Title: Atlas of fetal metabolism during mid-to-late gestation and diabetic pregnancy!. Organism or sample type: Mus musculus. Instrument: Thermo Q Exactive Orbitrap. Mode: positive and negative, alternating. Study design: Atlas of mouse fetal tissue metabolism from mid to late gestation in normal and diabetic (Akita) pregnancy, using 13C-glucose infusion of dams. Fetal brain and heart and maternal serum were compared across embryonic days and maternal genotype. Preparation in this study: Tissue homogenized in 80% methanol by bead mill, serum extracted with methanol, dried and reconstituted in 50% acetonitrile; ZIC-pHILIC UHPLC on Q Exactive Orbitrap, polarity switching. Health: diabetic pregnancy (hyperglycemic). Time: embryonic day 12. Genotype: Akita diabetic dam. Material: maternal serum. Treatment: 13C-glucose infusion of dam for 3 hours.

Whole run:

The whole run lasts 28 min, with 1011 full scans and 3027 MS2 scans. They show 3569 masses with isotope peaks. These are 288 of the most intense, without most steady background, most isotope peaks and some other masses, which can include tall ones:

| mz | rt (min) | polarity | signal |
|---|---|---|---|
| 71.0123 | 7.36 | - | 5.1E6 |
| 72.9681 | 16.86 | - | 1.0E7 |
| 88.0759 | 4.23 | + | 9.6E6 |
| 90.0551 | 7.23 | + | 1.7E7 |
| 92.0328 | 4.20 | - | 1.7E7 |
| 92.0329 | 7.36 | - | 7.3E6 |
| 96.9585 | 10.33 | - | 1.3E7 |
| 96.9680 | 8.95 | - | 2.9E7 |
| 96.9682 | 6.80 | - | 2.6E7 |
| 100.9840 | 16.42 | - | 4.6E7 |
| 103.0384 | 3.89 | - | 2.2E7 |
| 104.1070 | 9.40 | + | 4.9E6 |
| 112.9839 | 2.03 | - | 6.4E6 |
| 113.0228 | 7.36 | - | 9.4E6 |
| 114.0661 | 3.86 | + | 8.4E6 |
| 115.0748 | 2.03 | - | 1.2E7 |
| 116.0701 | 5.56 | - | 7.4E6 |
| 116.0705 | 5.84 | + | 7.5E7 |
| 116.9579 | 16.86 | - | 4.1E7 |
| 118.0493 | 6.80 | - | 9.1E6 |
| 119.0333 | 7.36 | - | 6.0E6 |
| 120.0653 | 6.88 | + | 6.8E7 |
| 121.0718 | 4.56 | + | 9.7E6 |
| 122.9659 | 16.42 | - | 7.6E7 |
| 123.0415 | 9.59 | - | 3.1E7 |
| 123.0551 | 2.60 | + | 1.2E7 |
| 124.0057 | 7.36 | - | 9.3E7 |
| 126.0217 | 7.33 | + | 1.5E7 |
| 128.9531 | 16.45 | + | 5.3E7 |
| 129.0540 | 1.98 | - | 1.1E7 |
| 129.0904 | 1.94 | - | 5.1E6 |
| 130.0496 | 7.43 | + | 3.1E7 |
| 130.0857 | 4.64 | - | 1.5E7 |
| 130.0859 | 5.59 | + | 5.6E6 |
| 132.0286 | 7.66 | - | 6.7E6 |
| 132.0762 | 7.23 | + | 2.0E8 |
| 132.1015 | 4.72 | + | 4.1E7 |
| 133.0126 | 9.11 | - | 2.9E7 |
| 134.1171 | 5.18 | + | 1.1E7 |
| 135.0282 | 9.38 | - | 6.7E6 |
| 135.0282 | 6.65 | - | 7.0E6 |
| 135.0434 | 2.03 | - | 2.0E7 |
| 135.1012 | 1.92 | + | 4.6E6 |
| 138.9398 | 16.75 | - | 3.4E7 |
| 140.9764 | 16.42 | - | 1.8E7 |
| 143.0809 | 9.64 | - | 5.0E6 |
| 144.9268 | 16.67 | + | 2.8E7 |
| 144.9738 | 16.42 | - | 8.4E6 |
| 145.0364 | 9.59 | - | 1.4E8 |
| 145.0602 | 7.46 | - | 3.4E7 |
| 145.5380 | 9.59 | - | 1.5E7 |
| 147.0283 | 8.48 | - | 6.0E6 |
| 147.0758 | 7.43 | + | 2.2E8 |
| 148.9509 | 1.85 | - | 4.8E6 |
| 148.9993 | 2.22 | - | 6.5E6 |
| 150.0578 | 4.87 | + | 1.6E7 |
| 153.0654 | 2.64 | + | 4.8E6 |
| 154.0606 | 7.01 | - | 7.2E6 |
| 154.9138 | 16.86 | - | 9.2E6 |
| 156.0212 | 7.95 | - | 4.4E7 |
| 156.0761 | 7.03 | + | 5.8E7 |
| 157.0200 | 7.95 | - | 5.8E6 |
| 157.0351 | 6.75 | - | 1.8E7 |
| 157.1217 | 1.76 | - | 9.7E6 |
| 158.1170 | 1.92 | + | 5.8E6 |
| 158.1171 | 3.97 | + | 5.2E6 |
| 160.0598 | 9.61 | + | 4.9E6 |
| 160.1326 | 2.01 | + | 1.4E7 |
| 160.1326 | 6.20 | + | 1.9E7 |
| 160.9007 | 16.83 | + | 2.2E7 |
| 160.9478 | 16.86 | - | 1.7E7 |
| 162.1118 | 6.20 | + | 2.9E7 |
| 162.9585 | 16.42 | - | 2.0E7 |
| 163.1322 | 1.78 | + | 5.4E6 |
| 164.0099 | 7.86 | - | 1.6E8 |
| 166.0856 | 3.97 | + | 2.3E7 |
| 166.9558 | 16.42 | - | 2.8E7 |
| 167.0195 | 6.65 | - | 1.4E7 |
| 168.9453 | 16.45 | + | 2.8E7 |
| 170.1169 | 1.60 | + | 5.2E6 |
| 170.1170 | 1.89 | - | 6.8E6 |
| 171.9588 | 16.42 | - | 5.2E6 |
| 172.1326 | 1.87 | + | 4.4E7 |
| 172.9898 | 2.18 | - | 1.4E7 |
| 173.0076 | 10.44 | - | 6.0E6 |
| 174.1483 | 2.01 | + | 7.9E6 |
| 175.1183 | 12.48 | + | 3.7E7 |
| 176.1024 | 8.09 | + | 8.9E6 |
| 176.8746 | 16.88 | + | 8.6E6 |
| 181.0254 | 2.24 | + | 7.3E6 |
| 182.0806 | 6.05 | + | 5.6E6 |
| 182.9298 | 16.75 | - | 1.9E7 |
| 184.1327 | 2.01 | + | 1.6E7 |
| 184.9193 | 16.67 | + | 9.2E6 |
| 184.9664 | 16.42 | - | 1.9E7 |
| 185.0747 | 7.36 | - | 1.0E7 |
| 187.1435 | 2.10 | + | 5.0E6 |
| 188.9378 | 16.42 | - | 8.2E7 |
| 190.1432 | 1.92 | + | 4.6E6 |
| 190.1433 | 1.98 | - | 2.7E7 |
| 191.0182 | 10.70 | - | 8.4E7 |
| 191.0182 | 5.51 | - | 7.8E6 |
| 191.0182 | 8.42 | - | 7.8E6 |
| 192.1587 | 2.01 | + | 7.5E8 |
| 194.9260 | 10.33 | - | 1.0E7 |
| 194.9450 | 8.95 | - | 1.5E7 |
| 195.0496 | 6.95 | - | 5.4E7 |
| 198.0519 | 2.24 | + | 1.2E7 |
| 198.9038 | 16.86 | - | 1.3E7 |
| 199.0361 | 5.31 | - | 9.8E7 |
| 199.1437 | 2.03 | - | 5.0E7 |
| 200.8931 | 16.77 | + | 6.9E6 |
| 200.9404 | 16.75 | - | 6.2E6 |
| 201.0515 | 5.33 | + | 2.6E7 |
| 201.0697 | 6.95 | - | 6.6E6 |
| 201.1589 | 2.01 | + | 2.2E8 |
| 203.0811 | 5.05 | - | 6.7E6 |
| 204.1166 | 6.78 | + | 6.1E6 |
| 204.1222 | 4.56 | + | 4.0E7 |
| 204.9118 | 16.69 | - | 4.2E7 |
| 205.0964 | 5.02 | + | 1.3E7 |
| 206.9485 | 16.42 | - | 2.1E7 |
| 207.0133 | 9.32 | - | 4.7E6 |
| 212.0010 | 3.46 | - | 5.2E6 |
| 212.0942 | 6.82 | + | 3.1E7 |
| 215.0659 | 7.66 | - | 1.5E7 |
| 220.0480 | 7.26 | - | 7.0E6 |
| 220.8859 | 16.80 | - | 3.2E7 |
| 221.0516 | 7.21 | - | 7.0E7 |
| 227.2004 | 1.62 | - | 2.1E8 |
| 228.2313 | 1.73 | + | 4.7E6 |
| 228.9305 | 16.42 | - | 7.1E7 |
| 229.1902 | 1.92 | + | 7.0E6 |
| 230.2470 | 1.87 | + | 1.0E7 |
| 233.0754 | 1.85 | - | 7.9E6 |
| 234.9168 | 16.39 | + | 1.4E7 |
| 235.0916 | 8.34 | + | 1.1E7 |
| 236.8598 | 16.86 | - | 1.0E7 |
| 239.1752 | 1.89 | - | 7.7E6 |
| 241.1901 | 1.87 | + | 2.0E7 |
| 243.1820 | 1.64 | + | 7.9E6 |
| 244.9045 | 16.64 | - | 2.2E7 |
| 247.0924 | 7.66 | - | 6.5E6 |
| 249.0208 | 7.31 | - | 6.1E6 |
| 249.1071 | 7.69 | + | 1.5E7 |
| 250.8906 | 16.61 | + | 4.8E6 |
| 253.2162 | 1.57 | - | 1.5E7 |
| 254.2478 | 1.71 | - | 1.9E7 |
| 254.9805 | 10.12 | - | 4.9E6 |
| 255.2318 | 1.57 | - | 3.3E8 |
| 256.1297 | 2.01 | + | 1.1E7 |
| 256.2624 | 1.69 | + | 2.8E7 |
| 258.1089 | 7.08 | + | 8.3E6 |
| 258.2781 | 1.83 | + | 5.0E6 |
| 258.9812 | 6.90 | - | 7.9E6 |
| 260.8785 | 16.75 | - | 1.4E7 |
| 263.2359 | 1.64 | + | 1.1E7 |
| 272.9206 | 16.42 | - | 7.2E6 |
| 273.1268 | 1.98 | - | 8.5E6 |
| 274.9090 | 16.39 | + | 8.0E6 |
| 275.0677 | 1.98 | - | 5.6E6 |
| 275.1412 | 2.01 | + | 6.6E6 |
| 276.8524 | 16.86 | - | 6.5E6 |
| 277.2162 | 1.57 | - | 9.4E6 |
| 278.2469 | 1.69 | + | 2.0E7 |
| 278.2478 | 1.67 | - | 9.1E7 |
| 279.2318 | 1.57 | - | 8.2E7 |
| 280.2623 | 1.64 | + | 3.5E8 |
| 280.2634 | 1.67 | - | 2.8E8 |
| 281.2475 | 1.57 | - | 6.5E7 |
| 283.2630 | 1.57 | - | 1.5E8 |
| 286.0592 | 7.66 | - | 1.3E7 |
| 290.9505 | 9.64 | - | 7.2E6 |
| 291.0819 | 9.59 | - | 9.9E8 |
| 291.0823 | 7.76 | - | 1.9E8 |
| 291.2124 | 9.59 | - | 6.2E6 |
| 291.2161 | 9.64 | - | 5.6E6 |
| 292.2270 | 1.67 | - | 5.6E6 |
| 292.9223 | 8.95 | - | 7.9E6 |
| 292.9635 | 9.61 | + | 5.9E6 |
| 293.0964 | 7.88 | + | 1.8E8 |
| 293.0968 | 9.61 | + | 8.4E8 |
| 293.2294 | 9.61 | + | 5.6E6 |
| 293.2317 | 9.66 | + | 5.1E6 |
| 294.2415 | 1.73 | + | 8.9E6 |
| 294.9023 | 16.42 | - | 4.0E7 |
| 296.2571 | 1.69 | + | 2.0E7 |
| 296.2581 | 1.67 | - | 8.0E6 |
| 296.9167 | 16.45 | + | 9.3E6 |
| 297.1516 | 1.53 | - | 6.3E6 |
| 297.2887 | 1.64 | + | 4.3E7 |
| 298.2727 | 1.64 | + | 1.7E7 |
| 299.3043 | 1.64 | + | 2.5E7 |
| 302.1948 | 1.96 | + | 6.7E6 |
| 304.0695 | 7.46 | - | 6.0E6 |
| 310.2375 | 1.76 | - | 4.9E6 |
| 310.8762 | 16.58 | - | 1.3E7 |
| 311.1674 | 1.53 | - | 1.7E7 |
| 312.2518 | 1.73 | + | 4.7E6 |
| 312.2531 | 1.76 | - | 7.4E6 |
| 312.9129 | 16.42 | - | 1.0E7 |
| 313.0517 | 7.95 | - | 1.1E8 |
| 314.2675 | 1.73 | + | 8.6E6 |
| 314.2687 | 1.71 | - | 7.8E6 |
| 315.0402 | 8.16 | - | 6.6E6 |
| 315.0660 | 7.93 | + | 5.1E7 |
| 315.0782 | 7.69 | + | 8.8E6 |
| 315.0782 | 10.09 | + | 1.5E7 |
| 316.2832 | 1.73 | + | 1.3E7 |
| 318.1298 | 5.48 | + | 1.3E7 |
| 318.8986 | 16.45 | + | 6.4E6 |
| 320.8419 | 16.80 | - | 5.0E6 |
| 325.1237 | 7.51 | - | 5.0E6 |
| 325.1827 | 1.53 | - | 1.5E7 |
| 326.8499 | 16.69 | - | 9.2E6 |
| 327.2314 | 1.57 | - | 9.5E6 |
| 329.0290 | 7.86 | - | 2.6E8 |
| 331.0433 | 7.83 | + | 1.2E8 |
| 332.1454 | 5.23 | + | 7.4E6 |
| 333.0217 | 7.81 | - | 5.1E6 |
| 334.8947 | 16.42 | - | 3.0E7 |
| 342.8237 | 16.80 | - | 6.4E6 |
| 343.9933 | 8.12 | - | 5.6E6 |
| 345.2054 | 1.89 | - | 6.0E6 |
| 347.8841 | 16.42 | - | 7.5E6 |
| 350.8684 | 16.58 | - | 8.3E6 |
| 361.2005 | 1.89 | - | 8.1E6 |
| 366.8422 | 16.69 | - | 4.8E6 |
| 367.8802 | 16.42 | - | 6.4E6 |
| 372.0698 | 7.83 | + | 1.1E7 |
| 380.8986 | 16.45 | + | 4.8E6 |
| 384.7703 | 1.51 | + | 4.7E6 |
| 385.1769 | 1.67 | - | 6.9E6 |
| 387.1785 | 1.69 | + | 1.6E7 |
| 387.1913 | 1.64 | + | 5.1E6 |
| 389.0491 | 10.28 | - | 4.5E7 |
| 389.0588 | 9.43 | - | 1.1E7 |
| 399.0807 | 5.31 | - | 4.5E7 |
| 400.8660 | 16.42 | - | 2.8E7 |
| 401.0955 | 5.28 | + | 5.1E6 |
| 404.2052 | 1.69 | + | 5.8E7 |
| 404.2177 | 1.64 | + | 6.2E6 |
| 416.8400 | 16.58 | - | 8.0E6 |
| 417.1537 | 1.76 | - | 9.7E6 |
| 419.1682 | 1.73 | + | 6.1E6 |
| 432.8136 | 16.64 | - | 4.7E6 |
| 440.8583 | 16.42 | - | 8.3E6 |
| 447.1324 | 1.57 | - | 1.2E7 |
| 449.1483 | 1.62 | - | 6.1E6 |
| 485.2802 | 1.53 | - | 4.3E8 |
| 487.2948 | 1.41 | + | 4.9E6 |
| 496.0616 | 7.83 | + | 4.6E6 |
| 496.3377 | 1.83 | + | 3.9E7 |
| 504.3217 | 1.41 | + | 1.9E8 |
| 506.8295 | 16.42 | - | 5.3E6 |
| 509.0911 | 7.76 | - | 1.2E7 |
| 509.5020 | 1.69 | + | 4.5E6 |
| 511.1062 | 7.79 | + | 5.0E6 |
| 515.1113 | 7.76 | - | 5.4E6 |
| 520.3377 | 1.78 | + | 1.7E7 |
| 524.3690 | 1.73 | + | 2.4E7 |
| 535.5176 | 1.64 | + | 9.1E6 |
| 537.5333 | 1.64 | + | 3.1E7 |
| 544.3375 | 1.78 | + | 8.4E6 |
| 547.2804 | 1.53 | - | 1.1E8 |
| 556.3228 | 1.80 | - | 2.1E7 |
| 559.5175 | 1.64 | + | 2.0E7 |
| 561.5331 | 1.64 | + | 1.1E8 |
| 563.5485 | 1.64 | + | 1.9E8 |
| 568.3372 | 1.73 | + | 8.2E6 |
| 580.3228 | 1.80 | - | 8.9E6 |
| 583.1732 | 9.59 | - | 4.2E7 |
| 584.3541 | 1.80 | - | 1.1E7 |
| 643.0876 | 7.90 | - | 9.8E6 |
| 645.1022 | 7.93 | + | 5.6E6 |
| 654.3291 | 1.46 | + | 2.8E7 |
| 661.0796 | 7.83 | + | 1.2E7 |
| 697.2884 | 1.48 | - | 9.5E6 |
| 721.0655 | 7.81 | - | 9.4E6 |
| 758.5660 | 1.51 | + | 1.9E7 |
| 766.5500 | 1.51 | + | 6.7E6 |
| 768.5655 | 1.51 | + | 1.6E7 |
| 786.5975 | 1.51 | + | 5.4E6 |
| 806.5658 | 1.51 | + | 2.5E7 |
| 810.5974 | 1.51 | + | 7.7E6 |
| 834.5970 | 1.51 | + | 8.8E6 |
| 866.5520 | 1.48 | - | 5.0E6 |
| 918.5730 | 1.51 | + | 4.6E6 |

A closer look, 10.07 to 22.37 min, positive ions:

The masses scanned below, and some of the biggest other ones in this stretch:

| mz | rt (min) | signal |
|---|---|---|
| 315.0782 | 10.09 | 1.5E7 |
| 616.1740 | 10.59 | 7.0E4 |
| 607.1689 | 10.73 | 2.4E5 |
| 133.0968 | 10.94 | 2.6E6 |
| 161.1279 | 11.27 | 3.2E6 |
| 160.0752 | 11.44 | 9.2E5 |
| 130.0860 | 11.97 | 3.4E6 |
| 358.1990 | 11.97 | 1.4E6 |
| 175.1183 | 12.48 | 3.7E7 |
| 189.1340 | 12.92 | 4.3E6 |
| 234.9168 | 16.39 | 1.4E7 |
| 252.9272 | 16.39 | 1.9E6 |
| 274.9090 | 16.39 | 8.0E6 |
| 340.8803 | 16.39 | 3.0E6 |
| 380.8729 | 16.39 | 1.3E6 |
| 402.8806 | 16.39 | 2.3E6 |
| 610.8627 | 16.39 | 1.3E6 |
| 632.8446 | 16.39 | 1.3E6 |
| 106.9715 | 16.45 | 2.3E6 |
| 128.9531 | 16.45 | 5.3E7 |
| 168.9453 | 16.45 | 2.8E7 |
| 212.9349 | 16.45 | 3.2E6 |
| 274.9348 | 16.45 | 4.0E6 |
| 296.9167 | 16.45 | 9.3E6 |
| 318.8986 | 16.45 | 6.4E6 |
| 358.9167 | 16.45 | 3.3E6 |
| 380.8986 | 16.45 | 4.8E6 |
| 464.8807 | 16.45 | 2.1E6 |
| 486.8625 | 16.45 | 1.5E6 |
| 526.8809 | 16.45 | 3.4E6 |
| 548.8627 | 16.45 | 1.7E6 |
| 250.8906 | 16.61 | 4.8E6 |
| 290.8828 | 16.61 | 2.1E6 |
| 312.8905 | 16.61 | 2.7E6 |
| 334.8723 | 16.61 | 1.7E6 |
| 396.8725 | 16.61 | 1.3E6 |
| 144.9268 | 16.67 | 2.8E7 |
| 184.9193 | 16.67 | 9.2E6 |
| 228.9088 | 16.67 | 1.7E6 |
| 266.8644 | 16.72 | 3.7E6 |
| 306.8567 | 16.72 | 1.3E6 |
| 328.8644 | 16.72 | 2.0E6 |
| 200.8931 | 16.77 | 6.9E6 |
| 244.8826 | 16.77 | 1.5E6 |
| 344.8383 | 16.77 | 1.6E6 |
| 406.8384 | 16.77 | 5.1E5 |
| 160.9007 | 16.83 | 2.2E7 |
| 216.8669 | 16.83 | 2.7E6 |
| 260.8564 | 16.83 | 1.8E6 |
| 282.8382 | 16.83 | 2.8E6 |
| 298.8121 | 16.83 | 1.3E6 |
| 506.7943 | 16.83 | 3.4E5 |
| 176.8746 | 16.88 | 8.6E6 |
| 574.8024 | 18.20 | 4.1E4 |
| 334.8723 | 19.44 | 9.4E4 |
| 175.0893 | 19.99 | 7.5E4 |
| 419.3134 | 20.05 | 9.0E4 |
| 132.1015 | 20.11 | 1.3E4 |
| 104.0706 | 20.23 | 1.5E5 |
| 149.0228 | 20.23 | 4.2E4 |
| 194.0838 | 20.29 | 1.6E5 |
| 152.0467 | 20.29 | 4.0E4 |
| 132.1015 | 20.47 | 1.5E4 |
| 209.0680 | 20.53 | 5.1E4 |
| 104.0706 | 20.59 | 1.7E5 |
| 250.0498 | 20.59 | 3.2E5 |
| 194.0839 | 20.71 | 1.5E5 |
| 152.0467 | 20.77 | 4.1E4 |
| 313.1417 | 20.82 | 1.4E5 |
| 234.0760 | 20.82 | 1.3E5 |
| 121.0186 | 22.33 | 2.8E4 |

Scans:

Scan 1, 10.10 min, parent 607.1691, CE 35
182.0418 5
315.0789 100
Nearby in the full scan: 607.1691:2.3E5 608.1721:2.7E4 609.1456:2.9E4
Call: Composition C20H32N4NaO16+; not identified further. Estimated probability 0.97. Class: Carboxylic acids and derivatives.
Peak formulas, by exact mass:
  182.0418 C6H9NNaO4+

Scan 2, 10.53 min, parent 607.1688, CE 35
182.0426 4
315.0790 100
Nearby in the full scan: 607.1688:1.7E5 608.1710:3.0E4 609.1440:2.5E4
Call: Composition C20H32N4NaO16+; not identified further. Estimated probability 0.97. Class: Carboxylic acids and derivatives.

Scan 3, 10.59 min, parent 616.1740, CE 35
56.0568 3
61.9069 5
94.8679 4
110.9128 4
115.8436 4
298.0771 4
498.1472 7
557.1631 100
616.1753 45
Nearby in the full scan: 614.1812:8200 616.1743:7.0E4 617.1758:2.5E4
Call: Tentative formulas, best first: C28H30N3O13+, score 0.09. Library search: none.

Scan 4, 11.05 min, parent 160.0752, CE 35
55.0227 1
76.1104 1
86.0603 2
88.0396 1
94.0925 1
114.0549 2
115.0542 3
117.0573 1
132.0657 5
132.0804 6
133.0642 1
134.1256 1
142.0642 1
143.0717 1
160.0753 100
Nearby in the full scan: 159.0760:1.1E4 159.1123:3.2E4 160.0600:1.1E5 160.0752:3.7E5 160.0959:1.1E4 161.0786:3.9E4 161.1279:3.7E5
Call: Likely formula C10H9NO ([M+H]+, ion C10H10NO+). Estimated probability 0.80.
Chance of each structure for C10H11NO2 [M+H-H2O]+:
  0.14 5-Hydroxytryptophol, OCCc1c[nH]c2ccc(O)cc12
  0.86 something else
Peak formulas, by exact mass:
  115.0542 C9H7+ (CH3NO lost)
  117.0573 C8H7N+•
  132.0804 C9H10N+ (CO lost)
  133.0642 C9H9O+ (HCN lost)
  142.0642 C10H8N+ (H2O lost)
  160.0753 precursor

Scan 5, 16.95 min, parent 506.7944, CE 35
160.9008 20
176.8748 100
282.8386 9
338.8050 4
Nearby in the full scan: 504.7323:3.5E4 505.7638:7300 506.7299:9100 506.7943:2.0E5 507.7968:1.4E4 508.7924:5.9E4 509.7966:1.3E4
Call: Reads as inorganic or metal-containing ion. Estimated probability 0.80.

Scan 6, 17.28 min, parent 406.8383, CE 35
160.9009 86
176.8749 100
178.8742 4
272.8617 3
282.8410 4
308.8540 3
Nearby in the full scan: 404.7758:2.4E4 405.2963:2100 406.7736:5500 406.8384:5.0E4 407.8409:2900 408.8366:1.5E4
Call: Reads as inorganic or metal-containing ion. Estimated probability 0.80.

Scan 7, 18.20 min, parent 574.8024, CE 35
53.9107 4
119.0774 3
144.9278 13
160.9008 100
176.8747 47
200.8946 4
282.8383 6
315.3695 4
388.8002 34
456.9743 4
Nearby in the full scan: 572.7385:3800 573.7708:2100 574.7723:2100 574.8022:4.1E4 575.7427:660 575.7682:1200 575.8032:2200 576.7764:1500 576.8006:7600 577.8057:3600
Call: Reads as inorganic or metal-containing ion. Estimated probability 0.80.

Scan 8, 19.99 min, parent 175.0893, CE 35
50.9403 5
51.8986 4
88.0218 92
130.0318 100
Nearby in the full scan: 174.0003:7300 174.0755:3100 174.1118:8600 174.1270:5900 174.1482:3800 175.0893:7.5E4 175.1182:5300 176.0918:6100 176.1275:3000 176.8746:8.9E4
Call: Likely formula C7H14N2OS ([M+H]+, ion C7H15N2OS+). Estimated probability 0.76.
Chance of each structure for C7H14N2OS [M+H]+:
  0.11 N,N-dimethylmorpholine-4-carbothioamide, CN(C)C(=S)N1CCOCC1
  0.89 something else
Peak formulas, by exact mass:
  88.0218 C3H6NS+ (C4H9NO lost)
  130.0318 C5H8NOS+ (C2H7N lost)

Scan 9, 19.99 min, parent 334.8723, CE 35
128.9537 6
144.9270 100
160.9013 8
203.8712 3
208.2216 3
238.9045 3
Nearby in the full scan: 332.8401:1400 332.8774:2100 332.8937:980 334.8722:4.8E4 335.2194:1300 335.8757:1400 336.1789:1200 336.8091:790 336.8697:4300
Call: Reads as inorganic or metal-containing ion. Estimated probability 0.80.

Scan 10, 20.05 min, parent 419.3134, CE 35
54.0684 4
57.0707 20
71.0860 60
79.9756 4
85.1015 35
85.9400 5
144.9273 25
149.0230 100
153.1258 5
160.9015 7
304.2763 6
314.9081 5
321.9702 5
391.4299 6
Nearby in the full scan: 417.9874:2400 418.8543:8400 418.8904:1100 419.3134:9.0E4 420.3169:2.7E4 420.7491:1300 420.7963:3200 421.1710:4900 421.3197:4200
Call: Likely formula C26H42O4 ([M+H]+, ion C26H43O4+). Estimated probability 0.95. Class: Benzene and substituted derivatives.
Peak formulas, by exact mass:
  57.0707 C4H9+
  71.0860 C5H11+
  85.1015 C6H13+
  149.0230 C8H5O3+

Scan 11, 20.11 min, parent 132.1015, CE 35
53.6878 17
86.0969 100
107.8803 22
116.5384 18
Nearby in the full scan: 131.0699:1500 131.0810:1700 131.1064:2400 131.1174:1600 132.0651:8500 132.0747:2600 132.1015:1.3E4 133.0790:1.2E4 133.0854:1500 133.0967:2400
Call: Likely formula C6H13NO2 ([M+H]+, ion C6H14NO2+). Estimated probability 0.93. Class: Carboxylic acids and derivatives. This scan alone may not settle the call.
Chance of each structure for C6H13NO2 [M+H]+:
  0.45 Leucine, CC(C)CC(N)C(=O)O
  0.06 Isoleucine, CCC(C)C(N)C(=O)O
  0.49 something else
Peak formulas, by exact mass:
  86.0969 C5H12N+ (CH2O2 lost)

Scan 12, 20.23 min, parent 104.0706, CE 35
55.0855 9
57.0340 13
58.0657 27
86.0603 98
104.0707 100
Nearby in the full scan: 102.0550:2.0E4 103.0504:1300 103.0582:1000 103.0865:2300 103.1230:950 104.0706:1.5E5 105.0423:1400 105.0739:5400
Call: Tentatively 3-aminoisobutanoic acid, CC(CN)C(=O)O (C4H9NO2, [M+H]+). Estimated probability 0.62.
Chance of each structure for C4H9NO2 [M+H]+:
  0.62 3-aminoisobutanoic acid, CC(CN)C(=O)O
  0.38 something else
Peak formulas, by exact mass:
  57.0340 C3H5O+ (CH5NO lost)
  58.0657 C3H8N+ (CH2O2 lost)
  86.0603 C4H8NO+ (H2O lost)
  104.0707 precursor

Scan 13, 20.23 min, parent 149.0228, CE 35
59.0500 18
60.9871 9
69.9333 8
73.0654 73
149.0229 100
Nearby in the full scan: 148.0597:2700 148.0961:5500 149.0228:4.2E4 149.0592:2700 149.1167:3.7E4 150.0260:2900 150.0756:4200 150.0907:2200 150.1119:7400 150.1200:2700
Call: Composition C8H5O3+; not identified further. This scan alone may not settle the call. The spectrum may be mixed.

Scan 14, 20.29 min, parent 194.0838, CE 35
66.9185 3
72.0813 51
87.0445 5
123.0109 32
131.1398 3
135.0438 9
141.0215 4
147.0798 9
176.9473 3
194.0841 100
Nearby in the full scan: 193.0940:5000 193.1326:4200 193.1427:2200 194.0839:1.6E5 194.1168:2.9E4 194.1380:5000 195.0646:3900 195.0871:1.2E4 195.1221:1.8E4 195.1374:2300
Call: Tentative composition C7H16NO3S+. Estimated probability 0.77.
Peak formulas, by exact mass:
  72.0813 C4H10N+ (C3H6O3S lost)
  87.0445 C4H7O2+ (C3H9NOS lost)
  123.0109 C3H7O3S+ (C4H9N lost)
  194.0841 precursor

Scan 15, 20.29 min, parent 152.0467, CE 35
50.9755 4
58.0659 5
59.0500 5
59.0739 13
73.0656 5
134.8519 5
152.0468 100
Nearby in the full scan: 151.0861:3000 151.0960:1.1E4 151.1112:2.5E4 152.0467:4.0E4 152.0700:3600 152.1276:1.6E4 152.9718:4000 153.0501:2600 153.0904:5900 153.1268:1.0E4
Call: Tentative composition C6H11KNO+. This ion alone may not settle the call. Estimated probability 0.89.
Peak formulas, by exact mass:
  58.0659 C3H8N+ (C3H3KO lost)
  59.0500 C3H7O+ (C3H4KN lost)
  73.0656 C4H9O+ (C2H2KN lost)
  152.0468 precursor

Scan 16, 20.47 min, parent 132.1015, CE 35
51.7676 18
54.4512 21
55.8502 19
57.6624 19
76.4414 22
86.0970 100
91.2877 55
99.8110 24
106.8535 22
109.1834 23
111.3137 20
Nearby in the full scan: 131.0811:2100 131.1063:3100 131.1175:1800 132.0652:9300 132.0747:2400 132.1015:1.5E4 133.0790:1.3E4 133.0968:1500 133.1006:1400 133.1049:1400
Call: Composition C6H14NO2+; not identified further. This scan alone may not settle the call. Much of the strong signal is not assigned to this ion.

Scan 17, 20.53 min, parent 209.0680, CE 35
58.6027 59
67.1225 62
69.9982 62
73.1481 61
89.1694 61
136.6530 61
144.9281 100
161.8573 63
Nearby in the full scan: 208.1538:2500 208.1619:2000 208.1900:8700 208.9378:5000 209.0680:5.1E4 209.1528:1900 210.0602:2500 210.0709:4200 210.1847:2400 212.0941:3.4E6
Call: Composition C8H14KN2O2+; not identified further. This ion alone may not settle the call. Much of the strong signal is not assigned to this ion.

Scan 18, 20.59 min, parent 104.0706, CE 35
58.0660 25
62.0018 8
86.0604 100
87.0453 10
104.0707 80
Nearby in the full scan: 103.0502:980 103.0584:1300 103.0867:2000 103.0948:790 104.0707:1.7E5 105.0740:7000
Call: Likely formula C4H9NO2 ([M+H]+, ion C4H10NO2+). Estimated probability 0.77.
Chance of each structure for C4H9NO2 [M+H]+:
  0.27 gamma-Aminobutyric acid, NCCCC(=O)O
  0.05 HBA, CC(O)CC(N)=O
  0.68 something else
Peak formulas, by exact mass:
  58.0660 C3H8N+ (CH2O2 lost)
  86.0604 C4H8NO+ (H2O lost)
  104.0707 precursor

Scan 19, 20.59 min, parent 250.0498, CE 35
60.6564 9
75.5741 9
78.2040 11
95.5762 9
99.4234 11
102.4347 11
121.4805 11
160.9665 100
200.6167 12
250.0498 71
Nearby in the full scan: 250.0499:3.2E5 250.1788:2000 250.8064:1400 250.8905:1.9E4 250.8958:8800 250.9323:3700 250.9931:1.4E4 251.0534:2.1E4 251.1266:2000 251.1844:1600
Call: Composition C7H17KNO4S+; not identified further. This ion alone may not settle the call. Estimated probability 0.96.
Peak formulas, by exact mass:
  160.9665 C3H6KO3S+ (C4H11NO lost)
  250.0498 precursor

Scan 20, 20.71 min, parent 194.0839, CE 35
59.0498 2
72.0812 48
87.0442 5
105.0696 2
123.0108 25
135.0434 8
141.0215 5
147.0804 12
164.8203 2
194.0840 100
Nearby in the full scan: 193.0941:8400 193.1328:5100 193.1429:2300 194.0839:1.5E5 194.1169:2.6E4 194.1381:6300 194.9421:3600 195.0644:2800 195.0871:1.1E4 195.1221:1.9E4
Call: Tentative composition C7H16NO3S+. Estimated probability 0.77.
Peak formulas, by exact mass:
  59.0498 C3H7O+ (C4H9NO2S lost)
  72.0812 C4H10N+ (C3H6O3S lost)
  87.0442 C4H7O2+ (C3H9NOS lost)
  123.0108 C3H7O3S+ (C4H9N lost)
  194.0840 precursor

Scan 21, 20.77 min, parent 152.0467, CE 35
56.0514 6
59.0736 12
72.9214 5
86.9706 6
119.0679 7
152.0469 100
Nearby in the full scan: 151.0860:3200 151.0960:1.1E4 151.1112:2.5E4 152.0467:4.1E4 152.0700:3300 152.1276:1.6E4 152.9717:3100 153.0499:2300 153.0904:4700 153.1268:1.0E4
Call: Tentative composition C6H11KNO+. This ion alone may not settle the call.

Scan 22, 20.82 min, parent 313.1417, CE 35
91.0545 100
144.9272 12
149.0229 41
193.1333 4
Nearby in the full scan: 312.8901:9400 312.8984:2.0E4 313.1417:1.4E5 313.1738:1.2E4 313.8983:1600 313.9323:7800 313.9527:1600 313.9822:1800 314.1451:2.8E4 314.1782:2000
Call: [M+H]+ of C19H20O4; probably Benzyl butyl phthalate, CCCCOC(=O)c1ccccc1C(=O)OCc1ccccc1 or a near isomer. Estimated probability 0.86. Class: Benzene and substituted derivatives.
Peak formulas, by exact mass:
  91.0545 C7H7+
  149.0229 C8H5O3+ (C11H16O lost)

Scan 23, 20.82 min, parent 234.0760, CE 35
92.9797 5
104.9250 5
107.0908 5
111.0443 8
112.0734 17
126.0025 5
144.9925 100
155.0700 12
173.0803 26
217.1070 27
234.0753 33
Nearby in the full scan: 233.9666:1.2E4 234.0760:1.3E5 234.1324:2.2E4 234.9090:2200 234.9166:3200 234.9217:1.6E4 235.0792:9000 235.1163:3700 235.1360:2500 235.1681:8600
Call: Tentatively C[N+](C)(CCO)CCCS(=O)(=O)[O-] (C7H17NO4S, [M+Na]+). Estimated probability 0.59. Class: Organic sulfonic acids and derivatives.
Chance of each structure for C7H17NO4S [M+Na]+:
  0.59 C[N+](C)(CCO)CCCS(=O)(=O)[O-]
  0.41 something else
Peak formulas, by exact mass:
  111.0443 C6H7O2+
  112.0734 C4H11NNaO+ (C3H6O3S lost)
  144.9925 C3H6NaO3S+ (C4H11NO lost)
  234.0753 precursor

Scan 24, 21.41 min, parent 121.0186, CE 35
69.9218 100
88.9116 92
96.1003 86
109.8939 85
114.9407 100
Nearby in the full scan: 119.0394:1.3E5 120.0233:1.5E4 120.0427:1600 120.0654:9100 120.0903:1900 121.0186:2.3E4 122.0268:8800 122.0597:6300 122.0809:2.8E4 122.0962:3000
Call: Reads as inorganic or metal-containing ion. Estimated probability 0.65.

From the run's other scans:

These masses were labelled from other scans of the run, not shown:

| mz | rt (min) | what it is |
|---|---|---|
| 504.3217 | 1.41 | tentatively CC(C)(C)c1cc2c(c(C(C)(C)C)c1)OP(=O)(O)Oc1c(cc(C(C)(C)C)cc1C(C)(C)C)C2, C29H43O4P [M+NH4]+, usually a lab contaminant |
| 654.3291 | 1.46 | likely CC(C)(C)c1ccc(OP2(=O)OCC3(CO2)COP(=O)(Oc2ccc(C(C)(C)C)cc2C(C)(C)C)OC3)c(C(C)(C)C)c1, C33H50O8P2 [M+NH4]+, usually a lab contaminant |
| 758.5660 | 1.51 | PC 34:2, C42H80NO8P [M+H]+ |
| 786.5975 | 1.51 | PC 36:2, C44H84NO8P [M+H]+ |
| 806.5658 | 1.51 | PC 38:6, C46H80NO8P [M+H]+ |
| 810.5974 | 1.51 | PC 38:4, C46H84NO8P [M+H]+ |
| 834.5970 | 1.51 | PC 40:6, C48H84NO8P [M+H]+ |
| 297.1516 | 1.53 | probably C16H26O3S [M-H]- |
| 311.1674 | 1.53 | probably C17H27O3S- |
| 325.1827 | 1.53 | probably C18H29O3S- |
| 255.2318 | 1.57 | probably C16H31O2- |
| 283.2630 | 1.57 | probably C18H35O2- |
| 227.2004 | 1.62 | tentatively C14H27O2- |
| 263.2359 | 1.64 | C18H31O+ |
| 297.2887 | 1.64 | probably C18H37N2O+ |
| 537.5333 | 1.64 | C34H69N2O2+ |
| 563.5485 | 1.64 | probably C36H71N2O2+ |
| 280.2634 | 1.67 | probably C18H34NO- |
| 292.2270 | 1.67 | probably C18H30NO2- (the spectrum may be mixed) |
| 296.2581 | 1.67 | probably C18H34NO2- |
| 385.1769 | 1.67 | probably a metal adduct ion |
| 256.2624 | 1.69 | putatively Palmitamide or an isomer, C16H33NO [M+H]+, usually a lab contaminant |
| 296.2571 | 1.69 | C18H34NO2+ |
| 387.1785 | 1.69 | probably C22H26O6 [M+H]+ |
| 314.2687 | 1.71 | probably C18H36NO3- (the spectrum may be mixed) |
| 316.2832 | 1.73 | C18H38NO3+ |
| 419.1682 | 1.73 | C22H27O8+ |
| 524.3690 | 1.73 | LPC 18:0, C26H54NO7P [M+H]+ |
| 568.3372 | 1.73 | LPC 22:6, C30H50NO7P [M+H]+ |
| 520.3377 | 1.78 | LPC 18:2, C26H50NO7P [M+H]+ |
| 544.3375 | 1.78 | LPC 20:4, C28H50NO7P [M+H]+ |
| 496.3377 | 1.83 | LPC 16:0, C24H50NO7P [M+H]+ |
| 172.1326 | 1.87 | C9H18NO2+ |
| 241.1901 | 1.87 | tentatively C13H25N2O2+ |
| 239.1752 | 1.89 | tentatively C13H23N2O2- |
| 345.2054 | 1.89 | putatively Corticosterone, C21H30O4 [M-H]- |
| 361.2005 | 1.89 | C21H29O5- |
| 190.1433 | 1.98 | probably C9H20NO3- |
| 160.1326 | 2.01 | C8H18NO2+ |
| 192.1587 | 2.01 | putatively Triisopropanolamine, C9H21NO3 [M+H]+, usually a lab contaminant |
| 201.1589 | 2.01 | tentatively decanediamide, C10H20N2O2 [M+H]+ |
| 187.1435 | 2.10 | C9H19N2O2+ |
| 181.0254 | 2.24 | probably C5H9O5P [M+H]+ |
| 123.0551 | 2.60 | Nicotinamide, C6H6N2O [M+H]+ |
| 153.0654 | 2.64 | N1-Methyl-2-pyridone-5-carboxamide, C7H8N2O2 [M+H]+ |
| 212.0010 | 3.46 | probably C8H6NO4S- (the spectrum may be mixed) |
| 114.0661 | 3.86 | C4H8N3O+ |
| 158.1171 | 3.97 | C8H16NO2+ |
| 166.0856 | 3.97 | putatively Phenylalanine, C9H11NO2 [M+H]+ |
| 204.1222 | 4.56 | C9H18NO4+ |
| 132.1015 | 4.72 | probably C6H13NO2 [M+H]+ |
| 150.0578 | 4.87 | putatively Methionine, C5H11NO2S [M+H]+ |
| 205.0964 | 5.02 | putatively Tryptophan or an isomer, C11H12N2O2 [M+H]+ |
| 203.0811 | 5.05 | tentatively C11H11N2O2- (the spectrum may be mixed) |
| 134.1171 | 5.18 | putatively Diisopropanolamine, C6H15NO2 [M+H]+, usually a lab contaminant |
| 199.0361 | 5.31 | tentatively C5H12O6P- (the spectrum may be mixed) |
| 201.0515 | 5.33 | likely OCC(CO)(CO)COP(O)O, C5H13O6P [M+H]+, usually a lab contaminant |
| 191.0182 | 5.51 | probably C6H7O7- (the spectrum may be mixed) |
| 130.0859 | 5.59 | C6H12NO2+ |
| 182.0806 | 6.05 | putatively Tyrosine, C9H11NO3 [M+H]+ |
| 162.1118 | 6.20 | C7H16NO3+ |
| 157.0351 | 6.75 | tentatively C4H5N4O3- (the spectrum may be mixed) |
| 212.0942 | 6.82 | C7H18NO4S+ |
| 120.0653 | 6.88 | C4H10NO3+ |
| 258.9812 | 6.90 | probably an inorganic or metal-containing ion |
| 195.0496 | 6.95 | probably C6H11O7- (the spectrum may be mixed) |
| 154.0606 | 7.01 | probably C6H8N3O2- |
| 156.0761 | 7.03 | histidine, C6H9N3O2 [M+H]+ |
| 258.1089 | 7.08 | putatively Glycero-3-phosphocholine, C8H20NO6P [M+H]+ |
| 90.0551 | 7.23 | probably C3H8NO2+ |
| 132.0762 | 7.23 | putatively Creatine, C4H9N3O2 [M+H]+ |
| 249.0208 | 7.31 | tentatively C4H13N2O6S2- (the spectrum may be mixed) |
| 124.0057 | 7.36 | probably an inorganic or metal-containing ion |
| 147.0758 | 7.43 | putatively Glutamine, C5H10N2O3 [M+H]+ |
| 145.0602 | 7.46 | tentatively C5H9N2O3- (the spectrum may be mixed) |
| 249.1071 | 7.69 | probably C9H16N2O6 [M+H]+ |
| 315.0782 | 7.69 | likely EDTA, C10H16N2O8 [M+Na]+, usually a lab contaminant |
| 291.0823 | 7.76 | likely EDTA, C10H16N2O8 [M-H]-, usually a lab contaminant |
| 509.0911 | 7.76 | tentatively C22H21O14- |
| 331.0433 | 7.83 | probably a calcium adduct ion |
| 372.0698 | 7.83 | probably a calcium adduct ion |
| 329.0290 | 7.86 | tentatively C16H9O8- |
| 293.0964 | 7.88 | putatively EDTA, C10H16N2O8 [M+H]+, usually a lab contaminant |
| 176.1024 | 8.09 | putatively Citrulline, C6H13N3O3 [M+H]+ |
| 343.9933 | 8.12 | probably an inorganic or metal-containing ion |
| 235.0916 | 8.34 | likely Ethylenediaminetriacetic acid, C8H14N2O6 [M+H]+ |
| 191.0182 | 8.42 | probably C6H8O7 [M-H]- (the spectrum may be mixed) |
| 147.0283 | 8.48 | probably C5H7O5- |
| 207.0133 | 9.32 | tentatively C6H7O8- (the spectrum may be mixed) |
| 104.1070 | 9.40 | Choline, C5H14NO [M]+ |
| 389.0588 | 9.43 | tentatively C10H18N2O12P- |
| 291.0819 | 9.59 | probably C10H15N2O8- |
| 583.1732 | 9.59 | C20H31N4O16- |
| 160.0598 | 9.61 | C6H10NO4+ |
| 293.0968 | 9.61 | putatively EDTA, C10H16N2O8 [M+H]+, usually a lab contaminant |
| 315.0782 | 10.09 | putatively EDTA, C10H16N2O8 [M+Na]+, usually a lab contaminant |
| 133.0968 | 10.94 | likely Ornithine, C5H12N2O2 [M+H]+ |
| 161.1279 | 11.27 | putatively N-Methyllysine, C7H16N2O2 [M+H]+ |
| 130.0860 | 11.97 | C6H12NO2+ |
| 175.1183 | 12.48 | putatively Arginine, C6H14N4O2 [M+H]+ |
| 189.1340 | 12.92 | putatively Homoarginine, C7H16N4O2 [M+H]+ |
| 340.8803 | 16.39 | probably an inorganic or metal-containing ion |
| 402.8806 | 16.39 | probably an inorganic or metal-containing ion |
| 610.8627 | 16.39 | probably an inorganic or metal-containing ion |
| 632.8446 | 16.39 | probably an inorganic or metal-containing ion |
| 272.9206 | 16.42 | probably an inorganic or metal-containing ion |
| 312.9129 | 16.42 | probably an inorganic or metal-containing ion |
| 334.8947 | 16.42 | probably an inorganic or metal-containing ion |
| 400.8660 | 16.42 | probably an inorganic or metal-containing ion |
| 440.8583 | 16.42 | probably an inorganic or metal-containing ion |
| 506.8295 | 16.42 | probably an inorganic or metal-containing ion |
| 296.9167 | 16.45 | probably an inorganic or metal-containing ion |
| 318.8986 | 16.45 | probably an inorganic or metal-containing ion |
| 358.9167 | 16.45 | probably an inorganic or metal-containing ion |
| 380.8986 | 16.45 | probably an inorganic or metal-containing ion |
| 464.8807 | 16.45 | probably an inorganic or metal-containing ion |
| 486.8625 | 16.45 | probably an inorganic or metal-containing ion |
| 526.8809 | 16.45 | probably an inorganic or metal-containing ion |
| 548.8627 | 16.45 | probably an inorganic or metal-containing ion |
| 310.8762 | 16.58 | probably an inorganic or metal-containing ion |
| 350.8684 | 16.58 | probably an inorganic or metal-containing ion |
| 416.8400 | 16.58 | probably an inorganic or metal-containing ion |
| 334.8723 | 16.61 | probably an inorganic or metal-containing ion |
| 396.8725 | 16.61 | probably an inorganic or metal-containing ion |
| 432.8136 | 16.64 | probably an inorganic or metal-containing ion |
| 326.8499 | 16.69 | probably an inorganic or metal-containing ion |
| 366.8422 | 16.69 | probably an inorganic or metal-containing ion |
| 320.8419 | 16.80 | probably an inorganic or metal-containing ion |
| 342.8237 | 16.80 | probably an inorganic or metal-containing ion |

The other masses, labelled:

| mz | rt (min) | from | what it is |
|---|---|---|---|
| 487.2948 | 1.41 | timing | probably [M+H]+ of the molecule that gives 504.3217 (C29H43O4P), usually a lab contaminant |
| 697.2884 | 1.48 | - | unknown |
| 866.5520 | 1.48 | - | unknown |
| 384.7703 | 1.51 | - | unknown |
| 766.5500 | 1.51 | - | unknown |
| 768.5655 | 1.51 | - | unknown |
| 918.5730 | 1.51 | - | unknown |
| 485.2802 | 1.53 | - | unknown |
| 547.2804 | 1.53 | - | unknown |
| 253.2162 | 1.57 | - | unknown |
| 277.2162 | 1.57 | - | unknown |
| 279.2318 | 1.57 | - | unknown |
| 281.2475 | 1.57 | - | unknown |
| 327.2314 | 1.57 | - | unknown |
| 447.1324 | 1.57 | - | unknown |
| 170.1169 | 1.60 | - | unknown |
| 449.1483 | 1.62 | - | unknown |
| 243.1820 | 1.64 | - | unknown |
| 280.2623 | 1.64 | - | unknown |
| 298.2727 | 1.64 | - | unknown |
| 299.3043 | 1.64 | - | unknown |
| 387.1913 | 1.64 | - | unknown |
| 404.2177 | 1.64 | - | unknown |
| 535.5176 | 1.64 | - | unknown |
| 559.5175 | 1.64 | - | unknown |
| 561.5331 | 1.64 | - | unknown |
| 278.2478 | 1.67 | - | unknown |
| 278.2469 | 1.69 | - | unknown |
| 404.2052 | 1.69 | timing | probably [M+NH4]+ of the molecule that gives 387.1785 (C22H26O6) |
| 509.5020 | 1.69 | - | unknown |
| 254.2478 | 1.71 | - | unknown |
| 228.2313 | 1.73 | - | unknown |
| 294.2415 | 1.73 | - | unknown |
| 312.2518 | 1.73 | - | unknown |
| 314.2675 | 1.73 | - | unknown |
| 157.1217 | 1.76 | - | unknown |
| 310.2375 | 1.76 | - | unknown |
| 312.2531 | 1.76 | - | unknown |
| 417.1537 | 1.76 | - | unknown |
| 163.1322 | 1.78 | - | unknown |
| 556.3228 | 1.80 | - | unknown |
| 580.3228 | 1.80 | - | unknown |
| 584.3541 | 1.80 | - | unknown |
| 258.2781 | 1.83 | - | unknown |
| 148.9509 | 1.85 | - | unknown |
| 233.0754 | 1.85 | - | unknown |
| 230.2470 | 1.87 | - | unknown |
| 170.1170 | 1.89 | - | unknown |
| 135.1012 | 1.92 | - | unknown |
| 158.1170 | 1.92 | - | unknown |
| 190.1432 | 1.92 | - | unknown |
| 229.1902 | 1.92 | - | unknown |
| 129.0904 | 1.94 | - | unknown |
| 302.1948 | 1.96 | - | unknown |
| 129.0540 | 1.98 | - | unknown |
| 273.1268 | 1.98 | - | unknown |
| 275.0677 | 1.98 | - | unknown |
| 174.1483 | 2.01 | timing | probably [M+H-H2O]+ of the molecule that gives 192.1587 (putatively Triisopropanolamine), usually a lab contaminant |
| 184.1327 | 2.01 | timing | probably [M+H-NH3]+ of the molecule that gives 201.1589 (tentatively decanediamide) |
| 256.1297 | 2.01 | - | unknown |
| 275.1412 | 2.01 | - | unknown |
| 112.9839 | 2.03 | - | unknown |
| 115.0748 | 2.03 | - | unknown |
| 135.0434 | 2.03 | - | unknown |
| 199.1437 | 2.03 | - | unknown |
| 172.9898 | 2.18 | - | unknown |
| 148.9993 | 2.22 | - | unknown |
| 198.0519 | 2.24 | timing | probably [M+NH4]+ of the molecule that gives 181.0254 (C5H9O5P) |
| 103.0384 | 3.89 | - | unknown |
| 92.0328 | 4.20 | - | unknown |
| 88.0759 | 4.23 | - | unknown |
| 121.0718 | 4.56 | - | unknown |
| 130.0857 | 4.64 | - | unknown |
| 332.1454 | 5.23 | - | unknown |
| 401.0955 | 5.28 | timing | probably [2M+H]+ of the molecule that gives 201.0515 (likely OCC(CO)(CO)COP(O)O), usually a lab contaminant |
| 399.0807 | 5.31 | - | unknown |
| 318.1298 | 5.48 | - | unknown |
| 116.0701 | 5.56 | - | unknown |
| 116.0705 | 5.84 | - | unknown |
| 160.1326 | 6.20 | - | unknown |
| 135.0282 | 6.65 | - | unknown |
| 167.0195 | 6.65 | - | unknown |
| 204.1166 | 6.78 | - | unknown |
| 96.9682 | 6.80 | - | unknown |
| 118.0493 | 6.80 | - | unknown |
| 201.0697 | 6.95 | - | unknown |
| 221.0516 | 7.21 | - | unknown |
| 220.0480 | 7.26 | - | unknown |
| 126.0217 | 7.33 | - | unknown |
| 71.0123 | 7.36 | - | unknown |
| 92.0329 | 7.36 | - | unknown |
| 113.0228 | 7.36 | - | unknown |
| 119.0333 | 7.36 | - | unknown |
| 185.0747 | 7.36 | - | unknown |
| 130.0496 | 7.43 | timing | probably [M+H-NH3]+ of the molecule that gives 147.0758 (putatively Glutamine) |
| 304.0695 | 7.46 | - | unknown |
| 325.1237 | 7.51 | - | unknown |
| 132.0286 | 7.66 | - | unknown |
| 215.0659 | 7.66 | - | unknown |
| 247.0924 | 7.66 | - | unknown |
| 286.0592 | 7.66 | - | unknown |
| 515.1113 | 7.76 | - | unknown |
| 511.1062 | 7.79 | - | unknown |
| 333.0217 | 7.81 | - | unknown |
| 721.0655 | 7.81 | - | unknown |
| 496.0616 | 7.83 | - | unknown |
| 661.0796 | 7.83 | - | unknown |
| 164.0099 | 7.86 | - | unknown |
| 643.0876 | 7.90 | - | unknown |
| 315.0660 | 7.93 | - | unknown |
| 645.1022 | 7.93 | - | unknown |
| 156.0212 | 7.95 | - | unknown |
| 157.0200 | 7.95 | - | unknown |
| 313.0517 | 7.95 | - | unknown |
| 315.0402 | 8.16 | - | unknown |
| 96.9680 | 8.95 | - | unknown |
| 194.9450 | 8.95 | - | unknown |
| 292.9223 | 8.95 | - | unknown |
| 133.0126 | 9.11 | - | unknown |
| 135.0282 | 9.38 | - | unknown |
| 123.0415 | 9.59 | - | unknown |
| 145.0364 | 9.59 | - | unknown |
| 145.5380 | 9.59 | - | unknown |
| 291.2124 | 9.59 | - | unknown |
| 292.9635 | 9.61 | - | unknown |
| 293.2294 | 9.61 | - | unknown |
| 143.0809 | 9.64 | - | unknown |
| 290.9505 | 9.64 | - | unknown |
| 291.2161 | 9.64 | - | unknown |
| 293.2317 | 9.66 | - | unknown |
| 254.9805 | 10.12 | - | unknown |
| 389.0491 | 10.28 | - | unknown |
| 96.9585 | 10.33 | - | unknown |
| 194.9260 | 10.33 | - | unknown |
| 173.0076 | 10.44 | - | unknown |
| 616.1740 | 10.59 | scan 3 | unknown |
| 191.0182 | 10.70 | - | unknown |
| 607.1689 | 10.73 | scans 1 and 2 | C20H32N4NaO16+ |
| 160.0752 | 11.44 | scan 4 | probably C10H9NO [M+H]+ |
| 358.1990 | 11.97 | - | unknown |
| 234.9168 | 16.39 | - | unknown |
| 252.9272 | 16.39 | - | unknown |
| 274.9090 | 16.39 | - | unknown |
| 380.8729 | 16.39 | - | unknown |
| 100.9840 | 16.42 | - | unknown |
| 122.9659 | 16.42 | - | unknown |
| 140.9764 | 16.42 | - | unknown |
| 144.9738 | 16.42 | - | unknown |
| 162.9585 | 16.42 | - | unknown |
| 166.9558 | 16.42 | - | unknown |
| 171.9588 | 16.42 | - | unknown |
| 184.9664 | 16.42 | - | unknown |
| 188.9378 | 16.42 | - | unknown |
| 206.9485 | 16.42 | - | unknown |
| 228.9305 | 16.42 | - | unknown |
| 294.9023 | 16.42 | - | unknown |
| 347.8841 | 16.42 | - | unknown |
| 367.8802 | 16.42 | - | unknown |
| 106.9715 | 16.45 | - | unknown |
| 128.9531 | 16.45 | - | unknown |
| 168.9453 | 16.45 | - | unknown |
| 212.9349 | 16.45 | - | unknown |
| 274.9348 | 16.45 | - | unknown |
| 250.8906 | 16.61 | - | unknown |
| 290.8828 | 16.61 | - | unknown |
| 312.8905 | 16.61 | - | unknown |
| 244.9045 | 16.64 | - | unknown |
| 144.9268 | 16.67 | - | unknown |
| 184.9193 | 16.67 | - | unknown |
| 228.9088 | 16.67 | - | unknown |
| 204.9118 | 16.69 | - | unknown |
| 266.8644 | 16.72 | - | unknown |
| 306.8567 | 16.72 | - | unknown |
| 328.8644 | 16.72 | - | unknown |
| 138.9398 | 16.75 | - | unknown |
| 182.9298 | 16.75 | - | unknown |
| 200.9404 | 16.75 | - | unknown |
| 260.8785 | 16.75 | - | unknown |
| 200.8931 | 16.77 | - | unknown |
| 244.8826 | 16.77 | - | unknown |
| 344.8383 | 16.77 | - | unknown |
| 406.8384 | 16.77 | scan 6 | probably an inorganic or metal-containing ion |
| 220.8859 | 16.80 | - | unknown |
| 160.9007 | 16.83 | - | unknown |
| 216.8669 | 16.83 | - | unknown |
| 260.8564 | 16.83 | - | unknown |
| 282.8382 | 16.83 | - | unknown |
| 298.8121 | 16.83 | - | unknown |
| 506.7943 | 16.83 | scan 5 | probably an inorganic or metal-containing ion |
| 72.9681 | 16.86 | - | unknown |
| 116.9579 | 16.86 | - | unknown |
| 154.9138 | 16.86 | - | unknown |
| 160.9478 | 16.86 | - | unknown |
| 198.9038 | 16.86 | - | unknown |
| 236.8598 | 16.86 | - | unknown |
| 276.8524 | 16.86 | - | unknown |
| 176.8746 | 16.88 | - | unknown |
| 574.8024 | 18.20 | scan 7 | probably an inorganic or metal-containing ion |
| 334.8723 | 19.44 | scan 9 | probably an inorganic or metal-containing ion |
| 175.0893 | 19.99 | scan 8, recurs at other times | probably C7H14N2OS [M+H]+ (perhaps background, or a peak's tail) |
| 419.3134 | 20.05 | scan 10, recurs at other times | probably C26H42O4 [M+H]+ (perhaps background, or a peak's tail) |
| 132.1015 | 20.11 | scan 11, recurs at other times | probably C6H13NO2 [M+H]+ (perhaps background, or a peak's tail) |
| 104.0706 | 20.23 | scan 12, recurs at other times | tentatively 3-aminoisobutanoic acid, C4H9NO2 [M+H]+ (perhaps background, or a peak's tail) |
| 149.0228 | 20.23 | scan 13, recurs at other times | probably C8H5O3+ (the spectrum may be mixed) (perhaps background, or a peak's tail) |
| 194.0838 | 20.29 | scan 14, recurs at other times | tentatively C7H16NO3S+ (perhaps background, or a peak's tail) |
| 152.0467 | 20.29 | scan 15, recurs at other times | tentatively C6H11KNO+ (perhaps background, or a peak's tail) |
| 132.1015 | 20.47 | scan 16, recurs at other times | probably C6H14NO2+ (the spectrum may be mixed) (perhaps background, or a peak's tail) |
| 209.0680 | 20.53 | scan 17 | probably C8H14KN2O2+ (the spectrum may be mixed) |
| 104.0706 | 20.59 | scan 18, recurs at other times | probably C4H9NO2 [M+H]+ (perhaps background, or a peak's tail) |
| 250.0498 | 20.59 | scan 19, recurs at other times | probably C7H17KNO4S+ (perhaps background, or a peak's tail) |
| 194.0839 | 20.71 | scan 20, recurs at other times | tentatively C7H16NO3S+ (perhaps background, or a peak's tail) |
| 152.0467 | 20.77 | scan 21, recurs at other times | tentatively C6H11KNO+ (perhaps background, or a peak's tail) |
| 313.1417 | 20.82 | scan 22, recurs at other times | likely Benzyl butyl phthalate or an isomer, C19H20O4 [M+H]+, usually a lab contaminant (perhaps background, or a peak's tail) |
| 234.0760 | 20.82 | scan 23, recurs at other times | tentatively C[N+](C)(CCO)CCCS(=O)(=O)[O-], C7H17NO4S [M+Na]+, usually a lab contaminant (perhaps background, or a peak's tail) |
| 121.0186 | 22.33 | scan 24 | probably an inorganic or metal-containing ion |

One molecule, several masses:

- At 1.41 min, 2 masses probably come from one molecule, tentatively CC(C)(C)c1cc2c(c(C(C)(C)C)c1)OP(=O)(O)Oc1c(cc(C(C)(C)C)cc1C(C)(C)C)C2 (C29H43O4P), usually a lab contaminant: 504.3217 [M+NH4]+ and 487.2948 [M+H]+.
- At 1.69 min, 2 masses probably come from one molecule, C22H26O6: 387.1785 [M+H]+ and 404.2052 [M+NH4]+.
- At 2.01 min, 2 masses probably come from one molecule, putatively Triisopropanolamine (C9H21NO3), usually a lab contaminant: 192.1587 [M+H]+ and 174.1483 [M+H-H2O]+.
- At 2.01 min, 2 masses probably come from one molecule, tentatively decanediamide (C10H20N2O2): 201.1589 [M+H]+ and 184.1327 [M+H-NH3]+.
- At 2.24 min, 2 masses probably come from one molecule, C5H9O5P: 181.0254 [M+H]+ and 198.0519 [M+NH4]+.
- At 5.33 min, 2 masses probably come from one molecule, likely OCC(CO)(CO)COP(O)O (C5H13O6P), usually a lab contaminant: 201.0515 [M+H]+ and 401.0955 [2M+H]+.
- At 7.43 min, 2 masses probably come from one molecule, putatively Glutamine (C5H10N2O3): 147.0758 [M+H]+ and 130.0496 [M+H-NH3]+.